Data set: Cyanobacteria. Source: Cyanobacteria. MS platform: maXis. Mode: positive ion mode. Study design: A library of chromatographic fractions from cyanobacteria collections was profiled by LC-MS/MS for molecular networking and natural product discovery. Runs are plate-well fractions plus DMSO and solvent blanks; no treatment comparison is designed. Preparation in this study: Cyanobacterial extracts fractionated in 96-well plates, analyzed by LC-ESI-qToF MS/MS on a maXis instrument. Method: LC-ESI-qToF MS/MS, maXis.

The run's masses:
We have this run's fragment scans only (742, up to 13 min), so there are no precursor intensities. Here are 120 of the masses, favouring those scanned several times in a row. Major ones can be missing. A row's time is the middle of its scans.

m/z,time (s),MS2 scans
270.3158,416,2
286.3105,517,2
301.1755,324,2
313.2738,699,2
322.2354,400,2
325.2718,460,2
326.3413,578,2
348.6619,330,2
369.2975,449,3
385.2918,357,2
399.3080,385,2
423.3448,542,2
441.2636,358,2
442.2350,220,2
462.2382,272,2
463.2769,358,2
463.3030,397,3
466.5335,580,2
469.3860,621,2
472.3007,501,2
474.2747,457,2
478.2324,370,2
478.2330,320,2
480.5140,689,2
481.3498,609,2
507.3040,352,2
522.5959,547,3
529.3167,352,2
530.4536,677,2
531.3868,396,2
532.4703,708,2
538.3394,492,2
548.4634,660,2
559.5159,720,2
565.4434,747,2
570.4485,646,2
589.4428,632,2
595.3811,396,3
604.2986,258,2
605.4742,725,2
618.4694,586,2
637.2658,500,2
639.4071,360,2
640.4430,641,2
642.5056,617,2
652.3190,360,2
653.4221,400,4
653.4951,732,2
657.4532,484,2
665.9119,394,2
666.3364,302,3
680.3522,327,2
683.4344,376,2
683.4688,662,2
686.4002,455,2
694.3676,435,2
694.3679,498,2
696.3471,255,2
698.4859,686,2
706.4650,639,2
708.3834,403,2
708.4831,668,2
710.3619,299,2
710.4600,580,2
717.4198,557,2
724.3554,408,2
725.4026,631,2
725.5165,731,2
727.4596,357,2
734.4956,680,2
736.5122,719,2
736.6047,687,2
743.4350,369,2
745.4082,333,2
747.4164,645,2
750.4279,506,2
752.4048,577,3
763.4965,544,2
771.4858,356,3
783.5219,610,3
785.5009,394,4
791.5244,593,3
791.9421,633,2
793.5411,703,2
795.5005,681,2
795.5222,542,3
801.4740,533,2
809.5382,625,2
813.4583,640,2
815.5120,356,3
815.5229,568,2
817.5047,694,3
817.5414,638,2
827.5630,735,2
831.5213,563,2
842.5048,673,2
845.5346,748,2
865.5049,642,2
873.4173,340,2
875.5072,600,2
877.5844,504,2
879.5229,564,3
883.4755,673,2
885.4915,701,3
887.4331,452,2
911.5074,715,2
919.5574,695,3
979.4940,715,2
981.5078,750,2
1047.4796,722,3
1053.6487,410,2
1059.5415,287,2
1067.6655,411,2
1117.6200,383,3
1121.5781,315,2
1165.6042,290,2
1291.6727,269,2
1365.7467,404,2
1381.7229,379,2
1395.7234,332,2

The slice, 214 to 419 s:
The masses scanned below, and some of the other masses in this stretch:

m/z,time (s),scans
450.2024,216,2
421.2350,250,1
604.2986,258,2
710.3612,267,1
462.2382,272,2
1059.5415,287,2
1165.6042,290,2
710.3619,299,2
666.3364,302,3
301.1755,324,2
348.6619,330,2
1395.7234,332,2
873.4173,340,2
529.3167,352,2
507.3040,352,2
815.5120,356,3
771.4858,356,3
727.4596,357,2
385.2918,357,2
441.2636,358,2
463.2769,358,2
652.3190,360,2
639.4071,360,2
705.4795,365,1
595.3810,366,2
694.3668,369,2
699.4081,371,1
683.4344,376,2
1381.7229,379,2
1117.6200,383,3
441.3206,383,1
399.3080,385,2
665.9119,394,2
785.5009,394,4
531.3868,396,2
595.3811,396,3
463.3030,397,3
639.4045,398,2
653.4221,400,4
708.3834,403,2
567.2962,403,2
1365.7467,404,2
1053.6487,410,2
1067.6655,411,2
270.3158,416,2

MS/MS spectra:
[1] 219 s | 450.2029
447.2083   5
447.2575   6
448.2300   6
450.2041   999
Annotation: Best ion formula, uncertain: C25H28N3O5+.

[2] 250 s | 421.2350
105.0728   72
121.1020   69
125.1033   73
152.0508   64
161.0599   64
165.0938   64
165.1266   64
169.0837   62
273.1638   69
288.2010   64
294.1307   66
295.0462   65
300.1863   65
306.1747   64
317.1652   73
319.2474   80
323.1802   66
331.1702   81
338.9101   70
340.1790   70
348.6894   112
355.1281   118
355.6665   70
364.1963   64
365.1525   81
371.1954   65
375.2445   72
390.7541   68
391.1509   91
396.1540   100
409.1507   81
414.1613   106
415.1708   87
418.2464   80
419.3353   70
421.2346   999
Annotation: Best ion formula, uncertain: C25H34NaO4+. Another ion of the same compound would help confirm this.

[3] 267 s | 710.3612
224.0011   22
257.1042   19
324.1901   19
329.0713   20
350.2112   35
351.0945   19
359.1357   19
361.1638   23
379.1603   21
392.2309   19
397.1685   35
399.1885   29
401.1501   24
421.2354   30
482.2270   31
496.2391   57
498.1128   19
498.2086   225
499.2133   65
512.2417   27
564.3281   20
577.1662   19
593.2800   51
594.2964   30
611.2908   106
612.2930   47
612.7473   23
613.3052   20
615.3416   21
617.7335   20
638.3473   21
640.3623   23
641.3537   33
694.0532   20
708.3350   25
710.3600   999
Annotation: Best ion formula, uncertain: C36H53N3NaO10+.
Peak formulas, by exact mass:
- 710.3600: C36H53N3NaO10+ (precursor)
- 615.3416: C35H48N2NaO6+
- 498.1128: C21H21N3NaO10+

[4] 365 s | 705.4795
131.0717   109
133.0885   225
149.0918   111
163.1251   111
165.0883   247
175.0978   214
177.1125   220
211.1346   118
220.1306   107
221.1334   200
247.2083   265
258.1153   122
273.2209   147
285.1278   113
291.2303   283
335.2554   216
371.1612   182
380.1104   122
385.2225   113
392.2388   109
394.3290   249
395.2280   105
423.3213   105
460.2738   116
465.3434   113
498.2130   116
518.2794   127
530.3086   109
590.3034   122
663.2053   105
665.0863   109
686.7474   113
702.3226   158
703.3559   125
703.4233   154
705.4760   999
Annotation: Best ion formula, uncertain: C37H69O12+.

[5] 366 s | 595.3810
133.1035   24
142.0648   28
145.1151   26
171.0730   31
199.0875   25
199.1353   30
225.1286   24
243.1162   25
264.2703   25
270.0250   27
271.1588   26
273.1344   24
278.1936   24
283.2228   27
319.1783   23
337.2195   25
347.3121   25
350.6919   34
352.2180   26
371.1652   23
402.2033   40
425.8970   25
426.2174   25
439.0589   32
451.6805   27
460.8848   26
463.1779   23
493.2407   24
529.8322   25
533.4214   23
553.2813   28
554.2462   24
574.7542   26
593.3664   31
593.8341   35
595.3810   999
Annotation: Best ion formula, uncertain: C31H56NaO9+. Another ion of the same compound would help confirm this.

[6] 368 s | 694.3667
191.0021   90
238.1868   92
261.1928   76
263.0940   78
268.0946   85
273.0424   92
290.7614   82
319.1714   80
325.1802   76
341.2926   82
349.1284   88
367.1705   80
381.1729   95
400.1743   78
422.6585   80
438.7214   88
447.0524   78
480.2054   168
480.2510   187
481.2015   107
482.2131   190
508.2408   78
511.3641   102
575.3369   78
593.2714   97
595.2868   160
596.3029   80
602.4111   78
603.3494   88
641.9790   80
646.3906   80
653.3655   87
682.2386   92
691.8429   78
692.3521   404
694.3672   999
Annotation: Best ion formula, uncertain: C36H53N3NaO9+. This scan alone may not settle the call.
Peak formulas, by exact mass:
- 694.3672: C36H53N3NaO9+ (precursor)
- 593.2714: C32H42NaO9+
- 261.1928: C14H26N2NaO+
- 238.1868: C11H25N3NaO+

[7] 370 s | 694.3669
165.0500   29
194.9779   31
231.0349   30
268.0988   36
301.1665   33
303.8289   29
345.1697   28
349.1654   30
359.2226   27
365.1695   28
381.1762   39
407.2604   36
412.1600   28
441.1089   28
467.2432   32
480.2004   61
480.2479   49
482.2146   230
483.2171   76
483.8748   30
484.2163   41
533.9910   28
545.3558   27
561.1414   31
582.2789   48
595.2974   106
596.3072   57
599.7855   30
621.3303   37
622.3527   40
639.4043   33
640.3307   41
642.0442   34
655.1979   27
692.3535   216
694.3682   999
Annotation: Tentatively palmyramide A, CCCC1OC(=O)C(C(C)C)N=C(O)C(C(C)C)N(C)C(=O)C2CCCN2C(=O)C(Cc2ccccc2)OC(=O)C(C)OC(=O)C1(C)C or a related isomer (C36H53N3O9, [M+Na]+).
Chance of each structure for C36H53N3O9 [M+Na]+:
- 0.43 palmyramide A, CCCC1OC(=O)C(C(C)C)N=C(O)C(C(C)C)N(C)C(=O)C2CCCN2C(=O)C(Cc2ccccc2)OC(=O)C(C)OC(=O)C1(C)C
- 0.57 not listed
Peak formulas, by exact mass:
- 694.3682: C36H53N3NaO9+ (precursor)
- 268.0988: C16H14NO3+
- 165.0500: C4H9N2O5+

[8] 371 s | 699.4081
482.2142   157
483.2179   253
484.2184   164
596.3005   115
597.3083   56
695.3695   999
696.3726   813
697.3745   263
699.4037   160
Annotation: Best ion formula, uncertain: C35H64KO11+. Another ion of the same compound would help confirm this. Some main peaks are unassigned, so the spectrum may be mixed.

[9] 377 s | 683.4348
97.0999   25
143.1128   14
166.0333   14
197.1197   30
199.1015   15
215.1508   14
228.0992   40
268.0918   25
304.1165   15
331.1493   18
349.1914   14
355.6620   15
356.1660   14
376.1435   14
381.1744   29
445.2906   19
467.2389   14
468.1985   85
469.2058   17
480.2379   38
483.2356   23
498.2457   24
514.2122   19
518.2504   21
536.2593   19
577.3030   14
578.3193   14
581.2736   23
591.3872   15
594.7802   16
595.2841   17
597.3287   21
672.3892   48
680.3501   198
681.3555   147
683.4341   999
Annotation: Best ion formula, uncertain: C35H64NaO11+. Another ion of the same compound would help confirm this.

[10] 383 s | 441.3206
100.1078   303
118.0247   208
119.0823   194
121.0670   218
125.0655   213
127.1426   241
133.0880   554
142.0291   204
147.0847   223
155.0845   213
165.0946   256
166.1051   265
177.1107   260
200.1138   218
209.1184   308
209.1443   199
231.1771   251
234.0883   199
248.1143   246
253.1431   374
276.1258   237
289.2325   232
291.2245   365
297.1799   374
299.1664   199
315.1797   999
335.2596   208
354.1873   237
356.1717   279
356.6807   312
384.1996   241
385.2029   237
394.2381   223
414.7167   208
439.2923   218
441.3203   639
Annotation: Best ion formula, uncertain: C25H45O6+. This scan alone may not settle the call. Some main peaks are unassigned, so the spectrum may be mixed.

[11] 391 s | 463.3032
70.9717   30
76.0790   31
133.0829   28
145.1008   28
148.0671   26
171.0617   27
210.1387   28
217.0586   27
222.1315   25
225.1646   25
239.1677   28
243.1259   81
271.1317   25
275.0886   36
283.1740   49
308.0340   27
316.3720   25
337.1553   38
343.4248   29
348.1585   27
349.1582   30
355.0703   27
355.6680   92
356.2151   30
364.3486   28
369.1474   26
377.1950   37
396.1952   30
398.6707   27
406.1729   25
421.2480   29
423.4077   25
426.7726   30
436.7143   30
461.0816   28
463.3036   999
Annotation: Best ion formula, uncertain: C25H44NaO6+. Another ion of the same compound would help confirm this.

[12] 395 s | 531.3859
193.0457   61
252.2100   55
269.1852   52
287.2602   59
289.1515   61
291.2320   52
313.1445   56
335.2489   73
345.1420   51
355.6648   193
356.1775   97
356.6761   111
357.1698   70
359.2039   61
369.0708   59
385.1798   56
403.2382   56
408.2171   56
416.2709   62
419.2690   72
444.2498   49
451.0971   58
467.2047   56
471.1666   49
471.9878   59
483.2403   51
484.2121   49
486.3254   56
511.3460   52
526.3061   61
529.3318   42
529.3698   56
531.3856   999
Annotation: Best ion formula, uncertain: C27H56NaO8+. Another ion of the same compound would help confirm this.

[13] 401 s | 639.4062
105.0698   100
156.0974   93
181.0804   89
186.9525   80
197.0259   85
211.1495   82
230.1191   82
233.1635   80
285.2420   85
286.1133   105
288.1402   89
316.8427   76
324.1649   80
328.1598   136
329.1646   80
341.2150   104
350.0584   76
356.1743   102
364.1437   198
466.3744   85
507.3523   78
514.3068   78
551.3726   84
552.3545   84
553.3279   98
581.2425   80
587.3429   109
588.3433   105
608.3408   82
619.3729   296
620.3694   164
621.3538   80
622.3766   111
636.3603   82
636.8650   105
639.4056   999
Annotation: Best ion formula, uncertain: C33H60NaO10+. Another ion of the same compound would help confirm this.

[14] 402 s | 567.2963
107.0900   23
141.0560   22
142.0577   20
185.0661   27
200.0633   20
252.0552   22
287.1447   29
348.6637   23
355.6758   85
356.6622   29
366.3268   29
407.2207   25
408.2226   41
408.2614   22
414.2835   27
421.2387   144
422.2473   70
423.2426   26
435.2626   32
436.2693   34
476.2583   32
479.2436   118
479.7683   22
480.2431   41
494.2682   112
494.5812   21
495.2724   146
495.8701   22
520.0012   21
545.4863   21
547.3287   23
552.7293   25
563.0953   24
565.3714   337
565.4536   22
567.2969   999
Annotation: Ion C34H39N4O4+, likely [M+H]+ of C34H38N4O4; structure open. Likely class: Tetrapyrroles and derivatives. This scan alone may not settle the call.
Peak formulas, by exact mass:
- 567.2969: C34H39N4O4+ (precursor)
- 495.2724: C31H35N4O2+
- 494.2682: C33H36NO3+
- 479.2436: C30H31N4O2+
- 435.2626: C27H35N2O3+
- 421.2387: C28H29N4+
- 414.2835: C29H36NO+
- 408.2614: C25H34N3O2+
- 287.1447: C21H19O+
- 185.0661: C6H9N4O3+
- 141.0560: C7H9O3+

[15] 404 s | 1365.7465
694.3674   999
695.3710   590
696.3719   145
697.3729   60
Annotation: Best ion formula, uncertain: C72H106N6NaO18+. Another ion of the same compound would help confirm this. Some main peaks are unassigned, so the spectrum may be mixed.

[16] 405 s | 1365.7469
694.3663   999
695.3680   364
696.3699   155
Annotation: Best ion formula, uncertain: C72H106N6NaO18+. Another ion of the same compound would help confirm this. Some main peaks are unassigned, so the spectrum may be mixed.

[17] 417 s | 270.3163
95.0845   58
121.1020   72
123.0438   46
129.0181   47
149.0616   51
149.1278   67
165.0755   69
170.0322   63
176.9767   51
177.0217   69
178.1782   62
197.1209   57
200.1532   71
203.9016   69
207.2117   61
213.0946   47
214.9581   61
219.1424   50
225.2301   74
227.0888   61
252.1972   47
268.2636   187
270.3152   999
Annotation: Best ion formula, uncertain: C18H40N+. This scan alone may not settle the call.

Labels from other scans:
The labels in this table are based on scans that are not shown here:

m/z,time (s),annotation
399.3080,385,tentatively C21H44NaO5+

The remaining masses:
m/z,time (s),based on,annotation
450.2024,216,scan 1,tentatively C25H28N3O5+
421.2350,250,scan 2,tentatively C25H34NaO4+
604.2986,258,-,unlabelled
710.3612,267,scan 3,tentatively C36H53N3NaO10+
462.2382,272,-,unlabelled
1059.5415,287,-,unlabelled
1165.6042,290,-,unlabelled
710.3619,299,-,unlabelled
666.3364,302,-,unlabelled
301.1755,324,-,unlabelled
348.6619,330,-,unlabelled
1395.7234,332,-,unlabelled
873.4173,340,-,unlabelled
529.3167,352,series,"likely an ethoxylated polymer, one of a series 44.026 Da apart in neutral mass"
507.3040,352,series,"likely an ethoxylated polymer, one of a series 44.026 Da apart in neutral mass"
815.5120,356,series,"likely an ethoxylated polymer, one of a series 44.026 Da apart in neutral mass"
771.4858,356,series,"likely an ethoxylated polymer, one of a series 44.026 Da apart in neutral mass"
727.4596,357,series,"likely an ethoxylated polymer, one of a series 44.026 Da apart in neutral mass"
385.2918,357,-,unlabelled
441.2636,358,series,"likely an ethoxylated polymer, one of a series 44.026 Da apart in neutral mass"
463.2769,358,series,"likely an ethoxylated polymer, one of a series 44.026 Da apart in neutral mass"
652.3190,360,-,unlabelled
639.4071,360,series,"likely an ethoxylated polymer, one of a series 44.026 Da apart in neutral mass"
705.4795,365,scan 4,tentatively C37H69O12+
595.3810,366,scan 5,"tentatively C31H56NaO9+, in a PEG-type series, so probably a contaminant"
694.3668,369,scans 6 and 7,"tentatively palmyramide A or an isomer, C36H53N3O9 [M+Na]+"
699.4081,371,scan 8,tentatively C35H64KO11+ (the spectrum may be mixed)
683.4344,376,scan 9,"tentatively C35H64NaO11+, in a PEG-type series, so probably a contaminant"
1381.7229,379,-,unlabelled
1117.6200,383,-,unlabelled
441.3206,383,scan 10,tentatively C25H45O6+ (the spectrum may be mixed)
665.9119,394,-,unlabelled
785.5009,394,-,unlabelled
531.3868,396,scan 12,tentatively C27H56NaO8+
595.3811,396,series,"likely an ethoxylated polymer, one of a series 44.026 Da apart in neutral mass"
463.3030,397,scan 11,tentatively C25H44NaO6+
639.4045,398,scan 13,"tentatively C33H60NaO10+, in a PEG-type series, so probably a contaminant"
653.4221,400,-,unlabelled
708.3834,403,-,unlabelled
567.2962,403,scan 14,probably C34H38N4O4 [M+H]+
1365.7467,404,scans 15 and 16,tentatively C72H106N6NaO18+ (the spectrum may be mixed)
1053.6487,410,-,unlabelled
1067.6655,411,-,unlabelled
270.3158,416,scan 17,tentatively C18H40N+